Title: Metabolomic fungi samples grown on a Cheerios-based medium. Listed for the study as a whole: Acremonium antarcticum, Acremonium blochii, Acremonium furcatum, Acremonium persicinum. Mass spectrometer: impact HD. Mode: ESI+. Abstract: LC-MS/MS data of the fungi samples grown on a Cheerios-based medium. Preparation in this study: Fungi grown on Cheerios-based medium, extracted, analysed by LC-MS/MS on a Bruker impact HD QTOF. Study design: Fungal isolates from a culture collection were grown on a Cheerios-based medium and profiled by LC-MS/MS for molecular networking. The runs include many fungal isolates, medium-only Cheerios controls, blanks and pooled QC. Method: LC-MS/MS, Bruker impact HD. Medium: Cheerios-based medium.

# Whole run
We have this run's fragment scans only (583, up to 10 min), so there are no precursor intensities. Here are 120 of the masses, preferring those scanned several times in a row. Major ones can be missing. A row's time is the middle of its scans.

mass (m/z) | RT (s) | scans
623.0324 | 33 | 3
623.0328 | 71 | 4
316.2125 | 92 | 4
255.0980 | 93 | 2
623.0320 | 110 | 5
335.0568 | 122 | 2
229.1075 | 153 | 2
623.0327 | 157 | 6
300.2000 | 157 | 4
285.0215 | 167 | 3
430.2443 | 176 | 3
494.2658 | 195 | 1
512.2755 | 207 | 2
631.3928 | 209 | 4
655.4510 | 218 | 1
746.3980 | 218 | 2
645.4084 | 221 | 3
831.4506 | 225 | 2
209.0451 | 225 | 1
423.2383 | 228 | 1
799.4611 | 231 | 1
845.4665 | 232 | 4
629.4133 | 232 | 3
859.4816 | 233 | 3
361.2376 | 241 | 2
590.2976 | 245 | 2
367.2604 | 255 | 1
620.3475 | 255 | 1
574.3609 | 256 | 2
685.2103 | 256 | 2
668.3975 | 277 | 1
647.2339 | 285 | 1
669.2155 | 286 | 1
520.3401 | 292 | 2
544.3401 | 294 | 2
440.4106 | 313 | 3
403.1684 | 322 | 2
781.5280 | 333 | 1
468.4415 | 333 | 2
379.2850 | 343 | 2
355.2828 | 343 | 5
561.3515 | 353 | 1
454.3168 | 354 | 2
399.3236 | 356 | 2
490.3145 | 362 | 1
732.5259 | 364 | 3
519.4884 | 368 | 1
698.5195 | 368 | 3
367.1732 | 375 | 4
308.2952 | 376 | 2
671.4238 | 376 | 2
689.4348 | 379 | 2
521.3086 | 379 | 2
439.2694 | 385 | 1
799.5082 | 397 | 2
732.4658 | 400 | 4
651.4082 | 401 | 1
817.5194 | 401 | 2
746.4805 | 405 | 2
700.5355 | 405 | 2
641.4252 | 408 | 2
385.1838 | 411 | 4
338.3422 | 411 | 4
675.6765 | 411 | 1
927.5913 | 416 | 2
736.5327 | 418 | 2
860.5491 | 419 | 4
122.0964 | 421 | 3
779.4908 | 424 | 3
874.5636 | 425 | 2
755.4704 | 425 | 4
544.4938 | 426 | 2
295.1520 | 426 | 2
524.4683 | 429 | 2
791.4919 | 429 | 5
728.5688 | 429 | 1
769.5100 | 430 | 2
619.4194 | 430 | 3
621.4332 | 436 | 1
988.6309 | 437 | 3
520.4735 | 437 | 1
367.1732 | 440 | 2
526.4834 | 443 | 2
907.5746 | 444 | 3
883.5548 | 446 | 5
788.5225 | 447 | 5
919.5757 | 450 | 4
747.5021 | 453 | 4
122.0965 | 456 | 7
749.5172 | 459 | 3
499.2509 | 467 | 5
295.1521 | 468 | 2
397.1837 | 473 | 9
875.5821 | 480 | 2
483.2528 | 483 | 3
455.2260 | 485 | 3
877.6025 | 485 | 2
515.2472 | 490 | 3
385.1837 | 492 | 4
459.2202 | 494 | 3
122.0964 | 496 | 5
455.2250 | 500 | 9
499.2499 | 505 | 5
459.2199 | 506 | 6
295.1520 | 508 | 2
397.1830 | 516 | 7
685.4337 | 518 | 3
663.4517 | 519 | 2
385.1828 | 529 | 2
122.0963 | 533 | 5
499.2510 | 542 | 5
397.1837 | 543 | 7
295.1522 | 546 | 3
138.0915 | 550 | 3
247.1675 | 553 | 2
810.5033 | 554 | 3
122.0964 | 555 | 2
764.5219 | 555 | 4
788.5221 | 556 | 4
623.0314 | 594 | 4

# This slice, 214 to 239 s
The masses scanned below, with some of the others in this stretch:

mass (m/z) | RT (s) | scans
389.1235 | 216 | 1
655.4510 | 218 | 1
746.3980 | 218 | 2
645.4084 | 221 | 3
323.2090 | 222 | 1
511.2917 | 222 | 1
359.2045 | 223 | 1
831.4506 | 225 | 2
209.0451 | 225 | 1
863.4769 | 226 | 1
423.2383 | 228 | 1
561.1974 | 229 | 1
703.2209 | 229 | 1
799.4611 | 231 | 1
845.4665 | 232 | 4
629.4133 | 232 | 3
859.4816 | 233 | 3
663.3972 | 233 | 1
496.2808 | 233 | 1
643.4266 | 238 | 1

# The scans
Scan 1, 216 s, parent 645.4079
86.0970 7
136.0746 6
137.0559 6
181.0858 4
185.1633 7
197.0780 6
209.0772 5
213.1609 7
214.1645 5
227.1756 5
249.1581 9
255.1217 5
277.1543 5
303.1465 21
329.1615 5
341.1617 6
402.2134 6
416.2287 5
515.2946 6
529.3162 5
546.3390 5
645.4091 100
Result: By mass alone: 86.0970 C5H12N+. No formula scored well. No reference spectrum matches.

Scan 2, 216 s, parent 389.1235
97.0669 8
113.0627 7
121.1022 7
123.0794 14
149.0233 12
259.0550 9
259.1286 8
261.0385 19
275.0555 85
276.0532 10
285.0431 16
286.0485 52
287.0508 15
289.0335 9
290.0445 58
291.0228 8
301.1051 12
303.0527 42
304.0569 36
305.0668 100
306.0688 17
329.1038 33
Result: C20H21O8+; most likely C20H20O8 as [M+H]+. No structure assigned.
Candidates for C20H20O8 [M+H]+, with the chance of each: 0.14 COc1c(O)c2c3c(c(O)cc(C)c3c1O)C(=O)C(O)(C(C)(C)C(C)=O)C2=O; 0.14 Isomer of aurantionone, COc1c(O)c2c3c(c(C)cc(O)c3c1O)C(=O)C(O)(C(C)(C)C(C)=O)C2=O; 0.04 peniciherqueinone, COc1c(O)c2c3c(c1O)C(=O)C1(O)C(=C3C(C)=C(O)C2=O)OC(C)C1(C)C; 0.68 other
Peak assignments: 329.1038 = C18H17O6+ loss of C2H4O2; 305.0668 = C15H13O7+ loss of C5H8O; 301.1051 = C17H17O5+ loss of C3H4O3; 289.0335 = C14H9O7+; 275.0555 = C14H11O6+; 261.0385 = C13H9O6+; 149.0233 = C8H5O3+; 123.0794 = C8H11O+; 121.1022 = C9H13+

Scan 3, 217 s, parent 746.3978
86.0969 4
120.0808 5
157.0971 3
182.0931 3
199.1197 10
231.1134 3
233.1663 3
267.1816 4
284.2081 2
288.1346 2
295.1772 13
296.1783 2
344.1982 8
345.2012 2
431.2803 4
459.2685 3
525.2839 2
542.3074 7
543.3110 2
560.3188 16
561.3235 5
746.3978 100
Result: By mass alone: 120.0808 C8H10N+, 86.0969 C5H12N+. No formula scored well. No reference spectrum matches.

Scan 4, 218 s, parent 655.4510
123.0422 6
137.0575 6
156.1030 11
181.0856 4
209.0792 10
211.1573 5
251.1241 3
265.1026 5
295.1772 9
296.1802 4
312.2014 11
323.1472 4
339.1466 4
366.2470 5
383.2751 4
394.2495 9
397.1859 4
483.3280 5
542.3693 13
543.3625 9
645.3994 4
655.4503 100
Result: No formula scored well. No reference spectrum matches.

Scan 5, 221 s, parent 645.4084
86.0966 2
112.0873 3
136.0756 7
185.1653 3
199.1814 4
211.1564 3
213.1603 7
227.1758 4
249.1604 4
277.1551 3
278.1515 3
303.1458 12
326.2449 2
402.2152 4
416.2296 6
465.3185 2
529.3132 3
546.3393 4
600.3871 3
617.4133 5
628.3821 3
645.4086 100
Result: Ion formula probably C32H53N8O6+.
Candidates for C32H52N8O6 [M+H]+, with the chance of each: 0.20 Plactin B, CC(C)CC1N=C(O)C(CC(C)C)N=C(O)C(C(C)C)N=C(O)C(CCCNC(=N)N)N=C(O)C(Cc2ccc(O)cc2)N=C1O; 0.08 Plastin A, CCC(C)C1NC(=O)C(CC(C)C)NC(=O)C(C(C)C)NC(=O)C(CCCN=C(N)N)NC(=O)C(Cc2ccc(O)cc2)NC1=O; 0.72 other
Peak assignments: 645.4086 = C32H53N8O6+ precursor; 628.3821 = C32H50N7O6+ loss of NH3; 617.4133 = C31H53N8O5+ loss of CO; 600.3871 = C31H50N7O5+ loss of CH3NO; 546.3393 = C27H44N7O5+ loss of C5H9NO; 529.3132 = C27H41N6O5+; 416.2296 = C21H30N5O4+; 402.2152 = C20H28N5O4+; 277.1551 = C15H21N2O3+; 249.1604 = C14H21N2O2+; 227.1758 = C12H23N2O2+; 213.1603 = C11H21N2O2+; 199.1814 = C11H23N2O+; 185.1653 = C10H21N2O+; 136.0756 = C8H10NO+; 112.0873 = C5H10N3+; 86.0966 = C5H12N+

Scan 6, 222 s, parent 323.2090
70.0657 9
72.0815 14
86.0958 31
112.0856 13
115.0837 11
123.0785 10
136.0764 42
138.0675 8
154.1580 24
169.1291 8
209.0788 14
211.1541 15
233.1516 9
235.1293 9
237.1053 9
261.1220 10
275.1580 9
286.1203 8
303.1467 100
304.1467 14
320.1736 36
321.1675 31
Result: By mass alone: 154.1580 C10H20N+, 136.0764 C8H10NO+, 86.0958 C5H12N+, 72.0815 C4H10N+, 70.0657 C4H8N+. No formula scored well. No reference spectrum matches.

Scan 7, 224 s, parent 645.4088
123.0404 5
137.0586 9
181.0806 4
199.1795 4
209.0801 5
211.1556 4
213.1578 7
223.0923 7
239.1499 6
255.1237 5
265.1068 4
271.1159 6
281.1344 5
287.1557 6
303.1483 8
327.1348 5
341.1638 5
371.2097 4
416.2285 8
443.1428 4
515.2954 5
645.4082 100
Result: Ion formula probably C32H53N8O6+.
Candidates for C32H52N8O6 [M+H]+, with the chance of each: 0.31 Plactin B, CC(C)CC1N=C(O)C(CC(C)C)N=C(O)C(C(C)C)N=C(O)C(CCCNC(=N)N)N=C(O)C(Cc2ccc(O)cc2)N=C1O; 0.69 other
Peak assignments: 645.4082 = C32H53N8O6+ precursor; 515.2954 = C26H39N6O5+; 416.2285 = C21H30N5O4+; 371.2097 = C20H27N4O3+; 341.1638 = C23H21N2O+; 303.1483 = C20H19N2O+; 281.1344 = C11H17N6O3+; 211.1556 = C10H19N4O+; 199.1795 = C11H23N2O+; 181.0806 = C5H13N2O5+

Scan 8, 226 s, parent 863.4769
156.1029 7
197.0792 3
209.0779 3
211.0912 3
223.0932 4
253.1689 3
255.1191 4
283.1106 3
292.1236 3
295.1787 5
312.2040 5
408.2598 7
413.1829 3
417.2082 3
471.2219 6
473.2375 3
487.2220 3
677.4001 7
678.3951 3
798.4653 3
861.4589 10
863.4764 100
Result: Ion formula probably C43H63N10O9+. This ion alone may not settle the call.
Peak assignments: 863.4764 = C43H63N10O9+ precursor; 295.1787 = C19H23N2O+; 253.1689 = C17H21N2+; 211.0912 = C6H15N2O6+; 156.1029 = C8H14NO2+

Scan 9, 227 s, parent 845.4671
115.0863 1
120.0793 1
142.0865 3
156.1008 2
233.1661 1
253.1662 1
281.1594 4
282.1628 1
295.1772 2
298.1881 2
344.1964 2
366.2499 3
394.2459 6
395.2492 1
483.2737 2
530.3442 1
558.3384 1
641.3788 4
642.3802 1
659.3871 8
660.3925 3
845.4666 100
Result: C43H61N10O8+; most likely C43H60N10O8 as [M+H]+. No structure assigned.
Candidates for C43H60N10O8 [M+H]+, with the chance of each: 0.38 Malpinin C, CC=C(NC(=O)C(Cc1ccccc1)NC(=O)C(CC(C)C)NC(=O)C(CCCN=C(N)N)NC(=O)C(NC(C)=O)C(C)C)C(=O)NC(Cc1c[nH]c2ccccc12)C(=O)O; 0.11 Malpinin B, CC=C(NC(=O)C(Cc1ccccc1)NC(=O)C(NC(=O)C(CCCNC(=N)N)NC(=O)C(CC(C)C)NC(C)=O)C(C)C)C(=O)NC(Cc1c[nH]c2ccccc12)C(=O)O; 0.51 other
Peak assignments: 845.4666 = C43H61N10O8+ precursor; 253.1662 = C12H21N4O2+; 233.1661 = C14H21N2O+; 156.1008 = C8H14NO2+; 142.0865 = C7H12NO2+; 120.0793 = C8H10N+; 115.0863 = C5H11N2O+

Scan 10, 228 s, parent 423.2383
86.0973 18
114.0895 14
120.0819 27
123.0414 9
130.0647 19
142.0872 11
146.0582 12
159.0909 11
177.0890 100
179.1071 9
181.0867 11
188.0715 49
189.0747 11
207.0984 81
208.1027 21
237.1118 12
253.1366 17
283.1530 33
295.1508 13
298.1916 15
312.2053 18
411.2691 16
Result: By mass alone: 142.0872 C7H12NO2+, 130.0647 C9H8N+, 86.0973 C5H12N+. No formula scored well. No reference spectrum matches.

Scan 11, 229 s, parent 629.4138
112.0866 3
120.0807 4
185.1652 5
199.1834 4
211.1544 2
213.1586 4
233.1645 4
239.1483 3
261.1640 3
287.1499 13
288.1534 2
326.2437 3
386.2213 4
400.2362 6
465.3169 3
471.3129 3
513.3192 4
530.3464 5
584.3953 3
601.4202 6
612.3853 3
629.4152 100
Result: [M+H]+ of C32H52N8O5; a weak lead is Plactin C, CCC(C)C1NC(=O)C(CC(C)C)NC(=O)C(C(C)C)NC(=O)C(CCCNC(=N)N)NC(=O)C(Cc2ccccc2)NC1=O or something close to it.
Candidates for C32H52N8O5 [M+H]+, with the chance of each: 0.32 Plactin C, CCC(C)C1NC(=O)C(CC(C)C)NC(=O)C(C(C)C)NC(=O)C(CCCNC(=N)N)NC(=O)C(Cc2ccccc2)NC1=O; 0.68 other
Peak assignments: 629.4152 = C32H53N8O5+ precursor; 612.3853 = C32H50N7O5+ loss of NH3; 601.4202 = C31H53N8O4+ loss of CO; 584.3953 = C31H50N7O4+ loss of CH3NO; 513.3192 = C27H41N6O4+; 465.3169 = C23H41N6O4+; 400.2362 = C21H30N5O3+; 326.2437 = C17H32N3O3+; 287.1499 = C15H19N4O2+; 261.1640 = C20H21+; 233.1645 = C14H21N2O+; 213.1586 = C11H21N2O2+; 211.1544 = C10H19N4O+; 185.1652 = C10H21N2O+; 120.0807 = C8H10N+; 112.0866 = C5H10N3+

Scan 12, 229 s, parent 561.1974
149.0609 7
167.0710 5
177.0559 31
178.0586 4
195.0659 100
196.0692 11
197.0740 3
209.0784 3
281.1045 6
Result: The ion is C28H33O12+.
Peak assignments: 195.0659 = C10H11O4+; 167.0710 = C9H11O3+

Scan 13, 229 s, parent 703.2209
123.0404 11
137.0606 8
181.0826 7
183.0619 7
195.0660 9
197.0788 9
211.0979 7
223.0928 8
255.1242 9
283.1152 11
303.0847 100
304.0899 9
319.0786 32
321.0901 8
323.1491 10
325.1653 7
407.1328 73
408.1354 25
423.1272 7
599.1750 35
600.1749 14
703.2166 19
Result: Ion formula probably C32H40NaO16+. This scan alone may not settle the call.
Peak assignments: 703.2166 = C32H40NaO16+ precursor; 325.1653 = C17H25O6+; 323.1491 = C17H23O6+; 255.1242 = C13H19O5+; 223.0928 = C10H16NaO4+; 195.0660 = C10H11O4+; 183.0619 = C7H12NaO4+; 181.0826 = C8H14NaO3+

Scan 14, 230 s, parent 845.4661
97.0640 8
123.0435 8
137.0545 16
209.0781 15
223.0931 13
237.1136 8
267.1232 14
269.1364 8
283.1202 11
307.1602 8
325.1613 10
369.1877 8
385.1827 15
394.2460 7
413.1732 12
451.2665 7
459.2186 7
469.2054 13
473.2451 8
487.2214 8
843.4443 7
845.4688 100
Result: C43H61N10O8+; most likely C43H60N10O8 as [M+H]+. No structure assigned. This scan alone may not settle the call.
Candidates for C43H60N10O8 [M+H]+, with the chance of each: 0.28 Malpinin C, CC=C(NC(=O)C(Cc1ccccc1)NC(=O)C(CC(C)C)NC(=O)C(CCCN=C(N)N)NC(=O)C(NC(C)=O)C(C)C)C(=O)NC(Cc1c[nH]c2ccccc12)C(=O)O; 0.08 Malpinin B, CC=C(NC(=O)C(Cc1ccccc1)NC(=O)C(NC(=O)C(CCCNC(=N)N)NC(=O)C(CC(C)C)NC(C)=O)C(C)C)C(=O)NC(Cc1c[nH]c2ccccc12)C(=O)O; 0.64 other
Peak assignments: 845.4688 = C43H61N10O8+ precursor; 237.1136 = C14H13N4+; 97.0640 = C6H9O+

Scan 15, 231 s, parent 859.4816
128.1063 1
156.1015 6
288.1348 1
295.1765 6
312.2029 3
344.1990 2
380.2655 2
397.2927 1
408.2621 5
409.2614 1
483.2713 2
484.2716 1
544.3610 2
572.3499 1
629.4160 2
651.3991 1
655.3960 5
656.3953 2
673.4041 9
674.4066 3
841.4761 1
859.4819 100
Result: [M+H]+ of C44H62N10O8; a weak lead is Malpinin A, CC=C(NC(=O)C(Cc1ccccc1)NC(=O)C(CC(C)C)NC(=O)C(CCCNC(=N)N)NC(=O)C(CC(C)C)NC(C)=O)C(=O)NC(Cc1c[nH]c2ccccc12)C(=O)O or something close to it.
Candidates for C44H62N10O8 [M+H]+, with the chance of each: 0.43 Malpinin A, CC=C(NC(=O)C(Cc1ccccc1)NC(=O)C(CC(C)C)NC(=O)C(CCCNC(=N)N)NC(=O)C(CC(C)C)NC(C)=O)C(=O)NC(Cc1c[nH]c2ccccc12)C(=O)O; 0.57 other
Peak assignments: 859.4819 = C44H63N10O8+ precursor; 841.4761 = C44H61N10O7+ loss of H2O; 156.1015 = C8H14NO2+; 128.1063 = C7H14NO+

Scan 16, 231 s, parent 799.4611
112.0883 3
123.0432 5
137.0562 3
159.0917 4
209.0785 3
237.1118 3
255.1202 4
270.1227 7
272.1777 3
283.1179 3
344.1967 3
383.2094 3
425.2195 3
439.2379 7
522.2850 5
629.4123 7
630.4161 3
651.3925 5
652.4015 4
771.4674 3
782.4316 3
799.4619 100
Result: Mass differences fit NH3 to 782.4316, CO to 771.4674. No formula scored well. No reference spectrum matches.

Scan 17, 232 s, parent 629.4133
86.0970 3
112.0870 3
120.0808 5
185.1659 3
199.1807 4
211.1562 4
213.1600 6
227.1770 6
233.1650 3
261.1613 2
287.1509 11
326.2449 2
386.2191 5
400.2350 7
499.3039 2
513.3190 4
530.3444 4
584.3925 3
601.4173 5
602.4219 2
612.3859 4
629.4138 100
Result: [M+H]+ of C32H52N8O5; a weak lead is Plactin C, CCC(C)C1NC(=O)C(CC(C)C)NC(=O)C(C(C)C)NC(=O)C(CCCNC(=N)N)NC(=O)C(Cc2ccccc2)NC1=O or something close to it.
Candidates for C32H52N8O5 [M+H]+, with the chance of each: 0.32 Plactin C, CCC(C)C1NC(=O)C(CC(C)C)NC(=O)C(C(C)C)NC(=O)C(CCCNC(=N)N)NC(=O)C(Cc2ccccc2)NC1=O; 0.68 other
Peak assignments: 629.4138 = C32H53N8O5+ precursor; 612.3859 = C32H50N7O5+ loss of NH3; 601.4173 = C31H53N8O4+ loss of CO; 584.3925 = C31H50N7O4+ loss of CH3NO; 530.3444 = C27H44N7O4+ loss of C5H9NO; 513.3190 = C27H41N6O4+; 400.2350 = C21H30N5O3+; 386.2191 = C20H28N5O3+; 261.1613 = C20H21+; 233.1650 = C14H21N2O+; 227.1770 = C17H23+; 213.1600 = C11H21N2O2+; 199.1807 = C11H23N2O+; 185.1659 = C10H21N2O+; 120.0808 = C8H10N+; 112.0870 = C5H10N3+; 86.0970 = C5H12N+

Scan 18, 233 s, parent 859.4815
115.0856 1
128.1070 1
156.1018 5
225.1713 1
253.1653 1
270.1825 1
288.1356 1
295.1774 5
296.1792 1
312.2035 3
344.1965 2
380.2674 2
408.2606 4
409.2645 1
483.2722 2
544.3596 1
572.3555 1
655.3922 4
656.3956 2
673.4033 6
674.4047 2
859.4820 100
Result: C44H63N10O8+; most likely C44H62N10O8 as [M+H]+. No structure assigned.
Candidates for C44H62N10O8 [M+H]+, with the chance of each: 0.43 Malpinin A, CC=C(NC(=O)C(Cc1ccccc1)NC(=O)C(CC(C)C)NC(=O)C(CCCNC(=N)N)NC(=O)C(CC(C)C)NC(C)=O)C(=O)NC(Cc1c[nH]c2ccccc12)C(=O)O; 0.57 other
Peak assignments: 859.4820 = C44H63N10O8+ precursor; 225.1713 = C11H21N4O+; 156.1018 = C8H14NO2+; 128.1070 = C7H14NO+; 115.0856 = C5H11N2O+

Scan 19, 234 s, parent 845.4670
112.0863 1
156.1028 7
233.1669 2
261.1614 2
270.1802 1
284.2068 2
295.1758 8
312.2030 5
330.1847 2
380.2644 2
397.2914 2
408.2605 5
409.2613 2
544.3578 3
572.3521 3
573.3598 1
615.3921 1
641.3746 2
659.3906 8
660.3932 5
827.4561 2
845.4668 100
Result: Ion formula probably C43H61N10O8+.
Candidates for C43H60N10O8 [M+H]+, with the chance of each: 0.14 Malpinin B, CC=C(NC(=O)C(Cc1ccccc1)NC(=O)C(NC(=O)C(CCCNC(=N)N)NC(=O)C(CC(C)C)NC(C)=O)C(C)C)C(=O)NC(Cc1c[nH]c2ccccc12)C(=O)O; 0.04 Malpinin C, CC=C(NC(=O)C(Cc1ccccc1)NC(=O)C(CC(C)C)NC(=O)C(CCCN=C(N)N)NC(=O)C(NC(C)=O)C(C)C)C(=O)NC(Cc1c[nH]c2ccccc12)C(=O)O; 0.82 other
Peak assignments: 845.4668 = C43H61N10O8+ precursor; 827.4561 = C43H59N10O7+ loss of H2O; 284.2068 = C13H26N5O2+; 270.1802 = C13H24N3O3+; 261.1614 = C20H21+; 156.1028 = C8H14NO2+; 112.0863 = C5H10N3+

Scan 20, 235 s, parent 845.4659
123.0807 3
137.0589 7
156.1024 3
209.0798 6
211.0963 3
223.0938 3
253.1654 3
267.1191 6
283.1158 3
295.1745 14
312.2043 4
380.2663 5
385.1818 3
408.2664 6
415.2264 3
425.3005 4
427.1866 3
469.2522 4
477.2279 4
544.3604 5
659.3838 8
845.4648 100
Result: C43H61N10O8+; most likely C43H60N10O8 as [M+H]+. No structure assigned. This scan alone may not settle the call.
Candidates for C43H60N10O8 [M+H]+, with the chance of each: 0.28 Malpinin C, CC=C(NC(=O)C(Cc1ccccc1)NC(=O)C(CC(C)C)NC(=O)C(CCCN=C(N)N)NC(=O)C(NC(C)=O)C(C)C)C(=O)NC(Cc1c[nH]c2ccccc12)C(=O)O; 0.08 Malpinin B, CC=C(NC(=O)C(Cc1ccccc1)NC(=O)C(NC(=O)C(CCCNC(=N)N)NC(=O)C(CC(C)C)NC(C)=O)C(C)C)C(=O)NC(Cc1c[nH]c2ccccc12)C(=O)O; 0.64 other
Peak assignments: 845.4648 = C43H61N10O8+ precursor; 156.1024 = C8H14NO2+; 123.0807 = C8H11O+

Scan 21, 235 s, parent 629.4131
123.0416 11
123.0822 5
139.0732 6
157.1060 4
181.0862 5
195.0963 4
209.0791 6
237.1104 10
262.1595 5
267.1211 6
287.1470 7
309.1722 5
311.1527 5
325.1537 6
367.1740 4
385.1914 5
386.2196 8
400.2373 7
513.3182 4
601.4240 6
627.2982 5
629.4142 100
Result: Ion formula probably C32H53N8O5+.
Candidates for C32H52N8O5 [M+H]+, with the chance of each: 0.10 Plactin C, CCC(C)C1NC(=O)C(CC(C)C)NC(=O)C(C(C)C)NC(=O)C(CCCNC(=N)N)NC(=O)C(Cc2ccccc2)NC1=O; 0.90 other
Peak assignments: 629.4142 = C32H53N8O5+ precursor; 513.3182 = C27H41N6O4+; 386.2196 = C20H28N5O3+; 385.1914 = C14H25N8O5+; 311.1527 = C22H19N2+; 195.0963 = C6H15N2O5+; 181.0862 = C10H13O3+

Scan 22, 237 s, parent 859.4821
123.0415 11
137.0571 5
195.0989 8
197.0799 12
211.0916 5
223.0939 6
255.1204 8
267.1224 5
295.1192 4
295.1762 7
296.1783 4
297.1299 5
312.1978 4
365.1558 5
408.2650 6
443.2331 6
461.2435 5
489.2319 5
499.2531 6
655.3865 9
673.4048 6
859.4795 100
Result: [M+H]+ of C44H62N10O8; a weak lead is Malpinin A, CC=C(NC(=O)C(Cc1ccccc1)NC(=O)C(CC(C)C)NC(=O)C(CCCNC(=N)N)NC(=O)C(CC(C)C)NC(C)=O)C(=O)NC(Cc1c[nH]c2ccccc12)C(=O)O or something close to it. Likely class: Carboxylic acids and derivatives. This scan alone may not settle the call.
Candidates for C44H62N10O8 [M+H]+, with the chance of each: 0.35 Malpinin A, CC=C(NC(=O)C(Cc1ccccc1)NC(=O)C(CC(C)C)NC(=O)C(CCCNC(=N)N)NC(=O)C(CC(C)C)NC(C)=O)C(=O)NC(Cc1c[nH]c2ccccc12)C(=O)O; 0.65 other
Peak assignments: 859.4795 = C44H63N10O8+ precursor; 312.1978 = C9H26N7O5+; 223.0939 = C8H11N6O2+; 197.0799 = C10H13O4+; 195.0989 = C7H11N6O+

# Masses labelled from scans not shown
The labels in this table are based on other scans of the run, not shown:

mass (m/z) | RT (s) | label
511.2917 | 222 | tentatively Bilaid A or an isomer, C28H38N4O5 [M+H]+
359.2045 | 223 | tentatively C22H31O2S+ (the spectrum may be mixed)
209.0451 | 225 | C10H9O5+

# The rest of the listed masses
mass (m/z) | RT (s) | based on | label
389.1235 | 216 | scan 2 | probably C20H20O8 [M+H]+
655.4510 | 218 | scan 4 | no label
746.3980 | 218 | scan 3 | no label
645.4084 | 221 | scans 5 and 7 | tentatively C32H53N8O6+
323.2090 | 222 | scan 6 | no label
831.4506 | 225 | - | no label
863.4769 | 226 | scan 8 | tentatively C43H63N10O9+
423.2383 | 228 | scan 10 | no label
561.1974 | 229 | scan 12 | C28H33O12+
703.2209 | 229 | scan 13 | tentatively C32H40NaO16+
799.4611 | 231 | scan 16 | no label
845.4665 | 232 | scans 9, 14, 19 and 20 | probably C43H60N10O8 [M+H]+
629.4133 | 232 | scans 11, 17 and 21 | tentatively Plactin C or an isomer, C32H52N8O5 [M+H]+
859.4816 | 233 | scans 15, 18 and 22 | tentatively Malpinin A or an isomer, C44H62N10O8 [M+H]+
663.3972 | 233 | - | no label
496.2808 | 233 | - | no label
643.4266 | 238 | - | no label